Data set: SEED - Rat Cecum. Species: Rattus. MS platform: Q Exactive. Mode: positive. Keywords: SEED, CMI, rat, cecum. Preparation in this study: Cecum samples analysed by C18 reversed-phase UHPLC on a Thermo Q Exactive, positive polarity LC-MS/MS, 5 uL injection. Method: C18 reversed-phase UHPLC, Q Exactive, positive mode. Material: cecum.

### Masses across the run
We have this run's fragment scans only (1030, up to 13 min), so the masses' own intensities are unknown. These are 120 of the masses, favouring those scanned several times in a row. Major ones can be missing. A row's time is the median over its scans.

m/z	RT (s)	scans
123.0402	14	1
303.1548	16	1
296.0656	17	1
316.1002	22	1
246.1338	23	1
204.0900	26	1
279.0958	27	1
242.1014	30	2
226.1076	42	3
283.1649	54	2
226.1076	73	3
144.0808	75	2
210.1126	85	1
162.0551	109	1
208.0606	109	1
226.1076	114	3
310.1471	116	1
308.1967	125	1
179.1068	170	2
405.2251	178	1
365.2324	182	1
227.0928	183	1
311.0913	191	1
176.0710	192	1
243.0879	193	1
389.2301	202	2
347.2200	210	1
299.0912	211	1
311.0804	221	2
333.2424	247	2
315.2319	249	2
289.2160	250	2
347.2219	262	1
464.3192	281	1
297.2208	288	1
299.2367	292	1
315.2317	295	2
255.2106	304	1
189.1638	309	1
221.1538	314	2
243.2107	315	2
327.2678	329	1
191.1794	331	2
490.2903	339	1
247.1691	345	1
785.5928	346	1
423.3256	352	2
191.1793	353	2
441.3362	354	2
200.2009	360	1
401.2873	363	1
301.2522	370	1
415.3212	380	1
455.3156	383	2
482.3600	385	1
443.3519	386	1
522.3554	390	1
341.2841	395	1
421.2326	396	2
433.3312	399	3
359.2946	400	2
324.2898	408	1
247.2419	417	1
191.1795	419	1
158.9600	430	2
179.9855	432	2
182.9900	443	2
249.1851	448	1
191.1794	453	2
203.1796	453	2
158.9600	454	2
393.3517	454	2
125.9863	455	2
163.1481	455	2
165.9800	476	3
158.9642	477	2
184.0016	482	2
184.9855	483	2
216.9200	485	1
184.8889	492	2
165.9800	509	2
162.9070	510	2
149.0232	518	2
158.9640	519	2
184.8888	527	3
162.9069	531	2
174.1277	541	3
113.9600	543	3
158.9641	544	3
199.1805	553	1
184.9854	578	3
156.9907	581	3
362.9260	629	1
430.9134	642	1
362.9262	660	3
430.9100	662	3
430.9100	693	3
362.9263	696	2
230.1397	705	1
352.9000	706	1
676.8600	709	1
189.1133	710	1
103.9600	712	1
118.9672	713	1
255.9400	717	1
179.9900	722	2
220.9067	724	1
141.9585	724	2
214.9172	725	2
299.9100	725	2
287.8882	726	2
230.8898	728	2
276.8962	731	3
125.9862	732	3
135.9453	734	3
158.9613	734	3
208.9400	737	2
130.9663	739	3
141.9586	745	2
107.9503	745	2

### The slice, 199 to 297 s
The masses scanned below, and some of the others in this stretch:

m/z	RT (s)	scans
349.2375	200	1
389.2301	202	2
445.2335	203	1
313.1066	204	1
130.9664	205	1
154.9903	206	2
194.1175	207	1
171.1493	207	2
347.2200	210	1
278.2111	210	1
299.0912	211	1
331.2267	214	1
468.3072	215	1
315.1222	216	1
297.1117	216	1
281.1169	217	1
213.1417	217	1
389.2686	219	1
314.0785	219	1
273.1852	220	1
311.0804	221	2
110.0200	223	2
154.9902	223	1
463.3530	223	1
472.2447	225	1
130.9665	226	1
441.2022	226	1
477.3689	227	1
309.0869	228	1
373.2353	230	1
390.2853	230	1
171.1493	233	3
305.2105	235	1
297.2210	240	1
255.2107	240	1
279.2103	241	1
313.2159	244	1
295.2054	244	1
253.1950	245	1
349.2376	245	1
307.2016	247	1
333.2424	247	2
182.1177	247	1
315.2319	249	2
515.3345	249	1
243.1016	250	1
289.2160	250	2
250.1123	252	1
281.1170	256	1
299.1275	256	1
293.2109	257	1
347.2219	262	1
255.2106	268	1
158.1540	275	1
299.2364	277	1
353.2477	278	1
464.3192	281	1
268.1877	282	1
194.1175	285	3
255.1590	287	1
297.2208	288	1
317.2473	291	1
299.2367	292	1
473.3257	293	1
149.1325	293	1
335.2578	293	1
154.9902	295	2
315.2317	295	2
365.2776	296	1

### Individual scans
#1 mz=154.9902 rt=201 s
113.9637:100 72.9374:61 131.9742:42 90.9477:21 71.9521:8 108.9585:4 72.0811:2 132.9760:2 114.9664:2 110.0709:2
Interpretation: Reads as inorganic or metal-containing ion. (p = 0.80)

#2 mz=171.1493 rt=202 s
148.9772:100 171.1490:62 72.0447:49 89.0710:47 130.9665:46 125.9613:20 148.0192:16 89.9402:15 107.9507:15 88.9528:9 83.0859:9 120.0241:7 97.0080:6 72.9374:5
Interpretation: Best ion formula, uncertain: C9H19N2O+. Much of the strong signal is not assigned to this ion.

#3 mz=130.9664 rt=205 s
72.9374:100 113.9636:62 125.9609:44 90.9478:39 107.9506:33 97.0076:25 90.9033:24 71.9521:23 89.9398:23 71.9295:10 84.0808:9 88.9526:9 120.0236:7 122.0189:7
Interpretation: Reads as inorganic or metal-containing ion. (p = 0.80)

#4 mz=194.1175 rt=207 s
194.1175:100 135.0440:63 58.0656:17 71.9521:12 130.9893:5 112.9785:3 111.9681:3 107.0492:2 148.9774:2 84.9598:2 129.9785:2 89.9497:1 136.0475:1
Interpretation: C11H16NO2+; most likely C11H16NO2 as [M]+. No structure assigned. (p = 0.81).
Chance of each structure for C11H16NO2 [M]+: (4-carboxyphenyl)methyl-trimethylazanium, C[N+](C)(C)Cc1ccc(C(=O)O)cc1 48% | (3-carboxyphenyl)methyl-trimethylazanium, C[N+](C)(C)Cc1cccc(C(=O)O)c1 3% | not listed 49%
Peak assignments: 58.0656: C3H8N+ | 135.0440: C8H7O2+ (C3H9N lost) | 194.1175: C11H16NO2+ (precursor)

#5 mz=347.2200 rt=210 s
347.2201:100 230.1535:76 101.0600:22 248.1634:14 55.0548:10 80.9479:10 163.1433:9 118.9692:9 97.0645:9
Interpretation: Fragments with one fitting formula: 101.0600 C5H9O2+, 97.0645 C6H9O+. No formula scored well. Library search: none.

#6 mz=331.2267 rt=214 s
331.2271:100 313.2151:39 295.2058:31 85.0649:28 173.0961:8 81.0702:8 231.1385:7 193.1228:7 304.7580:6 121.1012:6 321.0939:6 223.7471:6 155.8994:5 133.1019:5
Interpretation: C21H31O3+; most likely C21H30O3 as [M+H]+. No structure assigned. (p = 0.78). Class: Steroids and steroid derivatives.
Chance of each structure for C21H30O3 [M+H]+: 4beta,5beta-Epoxypregnane-3,20-dione, CC(=O)C1CCC2C3CCC45OC4C(=O)CCC5(C)C3CCC12C 5% | CCC12CC(=O)C3C4CCC(=O)CC4CCC3C1CCC2C(C)=O 5% | 7-Ketopregnenolone, CC(=O)C1CCC2C3C(=O)C=C4CC(O)CCC4(C)C3CCC12C 4% | CC(=O)C1CCC2C3CCC4CC5CCC4(C)C3(O5)C(=O)CC12C 4% | not listed 82%
Peak assignments: 81.0702: C6H9+ | 85.0649: C5H9O+ | 121.1012: C9H13+ | 133.1019: C10H13+ | 173.0961: C12H13O+ | 193.1228: C12H17O2+ | 231.1385: C15H19O2+ | 295.2058: C21H27O+ (2 H2O lost) | 331.2271: C21H31O3+ (precursor)

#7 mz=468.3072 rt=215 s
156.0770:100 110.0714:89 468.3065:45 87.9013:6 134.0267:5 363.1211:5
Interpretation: Composition C24H42N3O6+; not identified further. A better scan would help confirm this. (p = 0.94).
Peak assignments: 110.0714: C5H8N3+ | 156.0770: C6H10N3O2+ | 468.3065: C24H42N3O6+ (precursor)

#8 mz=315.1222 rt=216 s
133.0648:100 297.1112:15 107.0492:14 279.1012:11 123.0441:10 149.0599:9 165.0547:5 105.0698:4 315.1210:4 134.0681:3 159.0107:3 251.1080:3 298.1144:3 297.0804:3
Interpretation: C18H19O5+; most likely C18H18O5 as [M+H]+. No structure assigned. (p = 0.98).
Chance of each structure for C18H18O5 [M+H]+: 5-Hydroxyenterolactone, O=C1OCC(Cc2cccc(O)c2)C1Cc1cc(O)cc(O)c1 26% | 4'-Hydroxyenterolactone, O=C1OCC(Cc2ccc(O)c(O)c2)C1Cc1cccc(O)c1 10% | 4-Hydroxyenterolactone, O=C1OCC(Cc2cccc(O)c2)C1Cc1ccc(O)c(O)c1 8% | 6'-Hydroxyenterolactone, O=C1OCC(Cc2cc(O)ccc2O)C1Cc1cccc(O)c1 4% | 6-Hydroxyenterolactone, O=C1OCC(Cc2cccc(O)c2)C1Cc1cc(O)ccc1O 4% | not listed 48%
Peak assignments: 107.0492: C7H7O+ | 123.0441: C7H7O2+ | 133.0648: C9H9O+ | 149.0599: C9H9O2+ | 165.0547: C9H9O3+ | 279.1012: C18H15O3+ (2 H2O lost) | 315.1210: C18H19O5+ (precursor)

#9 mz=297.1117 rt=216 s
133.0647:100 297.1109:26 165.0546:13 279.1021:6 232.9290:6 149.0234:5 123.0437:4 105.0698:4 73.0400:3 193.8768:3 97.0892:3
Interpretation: Comes out with scan 8, and together they fit one molecule, C18H18O5, as [M+H]+ there and [M+H-H2O]+ here. That would make the ion C18H17O4+.
Chance of each structure for C18H18O5 [M+H-H2O]+: 4-Hydroxyenterolactone, O=C1OCC(Cc2cccc(O)c2)C1Cc1ccc(O)c(O)c1 24% | 5-Hydroxyenterolactone, O=C1OCC(Cc2cccc(O)c2)C1Cc1cc(O)cc(O)c1 20% | 6-Hydroxyenterolactone, O=C1OCC(Cc2cccc(O)c2)C1Cc1cc(O)ccc1O 9% | 2-Hydroxyenterolactone, O=C1OCC(Cc2cccc(O)c2)C1Cc1cccc(O)c1O 4% | not listed 43%
Peak assignments: 133.0647: C9H9O+ | 149.0234: C8H5O3+ | 165.0546: C9H9O3+ | 279.1021: C18H15O3+ (H2O lost) | 297.1109: C18H17O4+ (precursor)

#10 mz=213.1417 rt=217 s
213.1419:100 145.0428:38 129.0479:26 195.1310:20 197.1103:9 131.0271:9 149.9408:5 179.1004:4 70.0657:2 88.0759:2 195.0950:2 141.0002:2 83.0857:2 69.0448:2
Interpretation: Reads as inorganic or metal-containing ion. A better scan would help confirm this. (p = 0.78)

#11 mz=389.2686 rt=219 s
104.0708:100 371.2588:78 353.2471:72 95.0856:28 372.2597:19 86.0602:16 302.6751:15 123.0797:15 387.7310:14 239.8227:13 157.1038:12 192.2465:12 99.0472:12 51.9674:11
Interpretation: Composition C24H37O4+; not identified further. A better scan would help confirm this.

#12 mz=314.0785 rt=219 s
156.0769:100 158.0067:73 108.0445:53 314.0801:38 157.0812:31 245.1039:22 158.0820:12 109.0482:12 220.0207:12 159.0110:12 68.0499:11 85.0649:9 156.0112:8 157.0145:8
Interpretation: Fragments with one fitting formula: 156.0769 C6H10N3O2+, 108.0445 C6H6NO+, 85.0649 C5H9O+, 68.0499 C4H6N+. No formula scored well. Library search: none.

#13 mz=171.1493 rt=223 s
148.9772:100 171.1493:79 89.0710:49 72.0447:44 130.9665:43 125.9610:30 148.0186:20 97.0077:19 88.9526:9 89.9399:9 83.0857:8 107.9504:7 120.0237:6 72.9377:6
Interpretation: Best ion formula, uncertain: C9H19N2O+. Much of the strong signal is not assigned to this ion.

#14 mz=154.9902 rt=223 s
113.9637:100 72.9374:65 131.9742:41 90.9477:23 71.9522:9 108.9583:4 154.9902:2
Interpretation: Reads as inorganic or metal-containing ion. (p = 0.80)

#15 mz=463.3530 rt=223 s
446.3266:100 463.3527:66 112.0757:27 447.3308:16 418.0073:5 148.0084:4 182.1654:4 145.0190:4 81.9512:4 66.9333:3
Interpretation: Composition C27H47N2O4+; not identified further. A better scan would help confirm this. (p = 0.95).
Peak assignments: 112.0757: C6H10NO+ | 446.3266: C27H44NO4+ (NH3 lost) | 463.3527: C27H47N2O4+ (precursor)

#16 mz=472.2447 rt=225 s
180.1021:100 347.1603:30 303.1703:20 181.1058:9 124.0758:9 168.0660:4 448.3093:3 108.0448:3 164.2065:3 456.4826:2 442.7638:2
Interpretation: Fragments with one fitting formula: 124.0758 C7H10NO+. Ranked ion formulas (unconfirmed): C25H34N3O6+ 0.19. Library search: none.

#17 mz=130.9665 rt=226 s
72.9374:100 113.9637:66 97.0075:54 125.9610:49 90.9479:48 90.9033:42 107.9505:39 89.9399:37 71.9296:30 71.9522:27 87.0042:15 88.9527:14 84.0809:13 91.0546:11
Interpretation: Likely iron adduct ion: FeC2H5NO2+. (p = 0.97)

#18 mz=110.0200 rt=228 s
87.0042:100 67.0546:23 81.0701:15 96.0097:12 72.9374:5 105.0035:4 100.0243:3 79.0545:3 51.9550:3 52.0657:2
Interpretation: Reads as inorganic or metal-containing ion. A better scan would help confirm this. (p = 0.90)

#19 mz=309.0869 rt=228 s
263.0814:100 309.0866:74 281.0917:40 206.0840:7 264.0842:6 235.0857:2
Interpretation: [M+H]+ of C17H12N2O4, probably Flazin, O=C(O)c1cc2c([nH]c3ccccc32)c(-c2ccc(CO)o2)n1. (p = 0.76).
Chance of each structure for C17H12N2O4 [M+H]+: Flazin, O=C(O)c1cc2c([nH]c3ccccc32)c(-c2ccc(CO)o2)n1 76% | not listed 24%
Peak assignments: 263.0814: C16H11N2O2+ (CH2O2 lost) | 281.0917: C16H13N2O3+ (CO lost) | 309.0866: C17H13N2O4+ (precursor)

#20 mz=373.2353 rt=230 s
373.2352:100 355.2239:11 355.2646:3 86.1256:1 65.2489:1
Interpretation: Composition C21H34NaO4+; not identified further. A better scan would help confirm this. (p = 0.93).
Chance of each structure for C21H34O4 [M+Na]+: CCCCCC(C)(O)C=CC1CCC(=O)C1CC=CCCCC(=O)O 9% | CCCCCC(C)(O)C=CC1C(O)=CC(O)C1CC=CCCCC=O 3% | not listed 88%
Peak assignments: 355.2239: C21H32NaO3+ (H2O lost) | 373.2352: C21H34NaO4+ (precursor)

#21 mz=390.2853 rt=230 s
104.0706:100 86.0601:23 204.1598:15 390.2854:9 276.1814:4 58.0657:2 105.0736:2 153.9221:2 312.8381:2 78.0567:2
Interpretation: Ranked ion formulas (unconfirmed): C20H40NO6+ 0.83. Under C20H40NO6+: fragments: 204.1598 C10H22NO3+, 104.0706 C4H10NO2+, 86.0601 C4H8NO+. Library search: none.

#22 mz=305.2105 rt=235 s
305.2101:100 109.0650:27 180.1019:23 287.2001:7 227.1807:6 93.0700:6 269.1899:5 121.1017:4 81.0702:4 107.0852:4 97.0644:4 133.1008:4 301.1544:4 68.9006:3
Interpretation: C19H29O3+; most likely C19H28O3 as [M+H]+. No structure assigned. (p = 0.79).
Chance of each structure for C19H28O3 [M+H]+: CC12CCC(=O)C=C1CCC1C2CCC2(C)C1CCC2(O)O 7% | CC1=CC(=O)CC2C1(C)CCC1CC(CC(=O)O)CCC12C 5% | CC12CCC3C(CCC4=CC(=O)CCC43C)C1C(O)(O)CC2 3% | not listed 85%
Peak assignments: 81.0702: C6H9+ | 93.0700: C7H9+ | 97.0644: C6H9O+ | 107.0852: C8H11+ | 109.0650: C7H9O+ | 121.1017: C9H13+ | 133.1008: C10H13+ | 269.1899: C19H25O+ (2 H2O lost) | 287.2001: C19H27O2+ (H2O lost) | 305.2101: C19H29O3+ (precursor)

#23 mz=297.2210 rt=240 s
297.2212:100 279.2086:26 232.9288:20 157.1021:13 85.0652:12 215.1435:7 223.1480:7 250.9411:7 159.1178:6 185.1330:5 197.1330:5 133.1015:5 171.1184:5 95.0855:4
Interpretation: Composition C21H29O+; not identified further. A better scan would help confirm this.

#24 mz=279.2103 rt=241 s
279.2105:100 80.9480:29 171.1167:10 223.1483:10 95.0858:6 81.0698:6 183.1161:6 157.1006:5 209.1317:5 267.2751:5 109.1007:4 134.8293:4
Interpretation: Best ion formula, uncertain: C21H27+. A better scan would help confirm this. (p = 0.87).
Peak assignments: 81.0698: C6H9+ | 95.0858: C7H11+ | 109.1007: C8H13+ | 157.1006: C12H13+ | 171.1167: C13H15+ | 183.1161: C14H15+ (C7H12 lost) | 209.1317: C16H17+ (C5H10 lost) | 223.1483: C17H19+ (C4H8 lost) | 279.2105: C21H27+ (precursor)

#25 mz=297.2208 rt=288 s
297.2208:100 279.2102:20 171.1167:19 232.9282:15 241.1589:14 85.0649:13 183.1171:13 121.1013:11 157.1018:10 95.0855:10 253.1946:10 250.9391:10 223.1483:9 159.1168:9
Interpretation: Best ion formula, uncertain: C21H29O+. (p = 0.58).
Peak assignments: 85.0649: C5H9O+ | 95.0855: C7H11+ | 121.1013: C9H13+ | 157.1018: C12H13+ | 159.1168: C12H15+ | 171.1167: C13H15+ | 183.1171: C14H15+ | 223.1483: C17H19+ (C4H10O lost) | 241.1589: C17H21O+ (C4H8 lost) | 253.1946: C19H25+ (C2H4O lost) | 279.2102: C21H27+ (H2O lost) | 297.2208: C21H29O+ (precursor)

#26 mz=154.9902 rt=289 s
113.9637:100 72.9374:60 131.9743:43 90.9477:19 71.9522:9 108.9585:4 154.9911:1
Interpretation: Reads as inorganic or metal-containing ion. (p = 0.80)

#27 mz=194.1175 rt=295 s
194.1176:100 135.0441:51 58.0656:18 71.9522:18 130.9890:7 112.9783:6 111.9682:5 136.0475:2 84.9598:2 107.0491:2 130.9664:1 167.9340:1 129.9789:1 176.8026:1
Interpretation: C11H16NO2+; most likely C11H16NO2 as [M]+. No structure assigned. (p = 0.81).
Chance of each structure for C11H16NO2 [M]+: (4-carboxyphenyl)methyl-trimethylazanium, C[N+](C)(C)Cc1ccc(C(=O)O)cc1 48% | (3-carboxyphenyl)methyl-trimethylazanium, C[N+](C)(C)Cc1cccc(C(=O)O)c1 3% | not listed 49%
Peak assignments: 58.0656: C3H8N+ | 135.0441: C8H7O2+ (C3H9N lost) | 194.1176: C11H16NO2+ (precursor)

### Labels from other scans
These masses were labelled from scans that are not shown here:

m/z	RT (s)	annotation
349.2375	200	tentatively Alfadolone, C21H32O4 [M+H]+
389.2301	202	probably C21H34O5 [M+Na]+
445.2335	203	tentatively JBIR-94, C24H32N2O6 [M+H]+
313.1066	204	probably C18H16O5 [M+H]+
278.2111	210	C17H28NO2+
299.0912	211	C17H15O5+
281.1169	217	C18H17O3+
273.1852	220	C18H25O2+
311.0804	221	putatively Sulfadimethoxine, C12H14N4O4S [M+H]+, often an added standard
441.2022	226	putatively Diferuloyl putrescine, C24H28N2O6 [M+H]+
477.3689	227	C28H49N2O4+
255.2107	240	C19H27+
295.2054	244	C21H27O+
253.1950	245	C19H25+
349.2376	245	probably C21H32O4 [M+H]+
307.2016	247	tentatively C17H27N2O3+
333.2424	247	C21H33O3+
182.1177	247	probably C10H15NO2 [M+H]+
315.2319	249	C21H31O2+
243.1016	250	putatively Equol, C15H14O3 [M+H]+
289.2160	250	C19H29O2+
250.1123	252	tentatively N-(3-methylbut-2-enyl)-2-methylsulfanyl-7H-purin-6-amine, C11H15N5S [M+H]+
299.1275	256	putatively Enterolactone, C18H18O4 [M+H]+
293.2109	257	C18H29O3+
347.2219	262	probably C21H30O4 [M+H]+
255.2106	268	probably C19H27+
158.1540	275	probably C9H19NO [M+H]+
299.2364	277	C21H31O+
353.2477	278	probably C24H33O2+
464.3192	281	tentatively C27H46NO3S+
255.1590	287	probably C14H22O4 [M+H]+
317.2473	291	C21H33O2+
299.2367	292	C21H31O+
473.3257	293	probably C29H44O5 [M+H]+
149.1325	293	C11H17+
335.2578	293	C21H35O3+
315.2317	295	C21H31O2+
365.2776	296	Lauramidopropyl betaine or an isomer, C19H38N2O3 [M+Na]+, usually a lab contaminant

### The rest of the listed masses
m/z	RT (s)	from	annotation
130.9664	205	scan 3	probably an inorganic or metal-containing ion
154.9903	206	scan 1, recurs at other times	probably an inorganic or metal-containing ion (perhaps background, or a peak's tail)
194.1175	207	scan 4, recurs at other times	probably C11H16NO2 [M]+ (perhaps background, or a peak's tail)
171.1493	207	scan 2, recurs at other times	tentatively C9H19N2O+ (the spectrum may be mixed) (perhaps background, or a peak's tail)
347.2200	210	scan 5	unknown
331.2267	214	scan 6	probably C21H30O3 [M+H]+
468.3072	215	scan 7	probably C24H42N3O6+
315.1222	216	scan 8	probably C18H18O5 [M+H]+
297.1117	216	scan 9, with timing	probably [M+H-H2O]+ of the molecule that gives 315.1222 (C18H18O5)
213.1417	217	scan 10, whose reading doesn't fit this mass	unknown
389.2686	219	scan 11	probably C24H37O4+
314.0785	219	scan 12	unknown
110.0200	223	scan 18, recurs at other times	probably an inorganic or metal-containing ion (perhaps background, or a peak's tail)
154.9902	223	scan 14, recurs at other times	probably an inorganic or metal-containing ion (perhaps background, or a peak's tail)
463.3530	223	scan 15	probably C27H47N2O4+
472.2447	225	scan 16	unknown
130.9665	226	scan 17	probably an iron adduct ion
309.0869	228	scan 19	likely Flazin, C17H12N2O4 [M+H]+
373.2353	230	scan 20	probably C21H34NaO4+
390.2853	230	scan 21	unknown
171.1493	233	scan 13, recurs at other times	tentatively C9H19N2O+ (the spectrum may be mixed) (perhaps background, or a peak's tail)
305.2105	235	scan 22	probably C19H28O3 [M+H]+
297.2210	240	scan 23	probably C21H29O+
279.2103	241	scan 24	tentatively C21H27+
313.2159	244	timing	probably [M+H-2H2O]+ of the molecule that gives 349.2376 (C21H32O4)
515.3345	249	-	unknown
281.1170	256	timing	probably [M+H-H2O]+ of the molecule that gives 299.1275 (putatively Enterolactone)
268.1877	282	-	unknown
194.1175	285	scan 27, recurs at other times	probably C11H16NO2 [M]+ (perhaps background, or a peak's tail)
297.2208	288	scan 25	tentatively C21H29O+
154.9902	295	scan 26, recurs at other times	probably an inorganic or metal-containing ion (perhaps background, or a peak's tail)

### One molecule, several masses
- At 216 s, 2 masses probably come from one molecule, C18H18O5: 315.1222 [M+H]+ and 297.1117 [M+H-H2O]+.
- At 245 s, 2 masses probably come from one molecule, C21H32O4: 349.2376 [M+H]+ and 313.2159 [M+H-2H2O]+.
- At 256 s, 2 masses probably come from one molecule, putatively Enterolactone (C18H18O4): 299.1275 [M+H]+ and 281.1170 [M+H-H2O]+.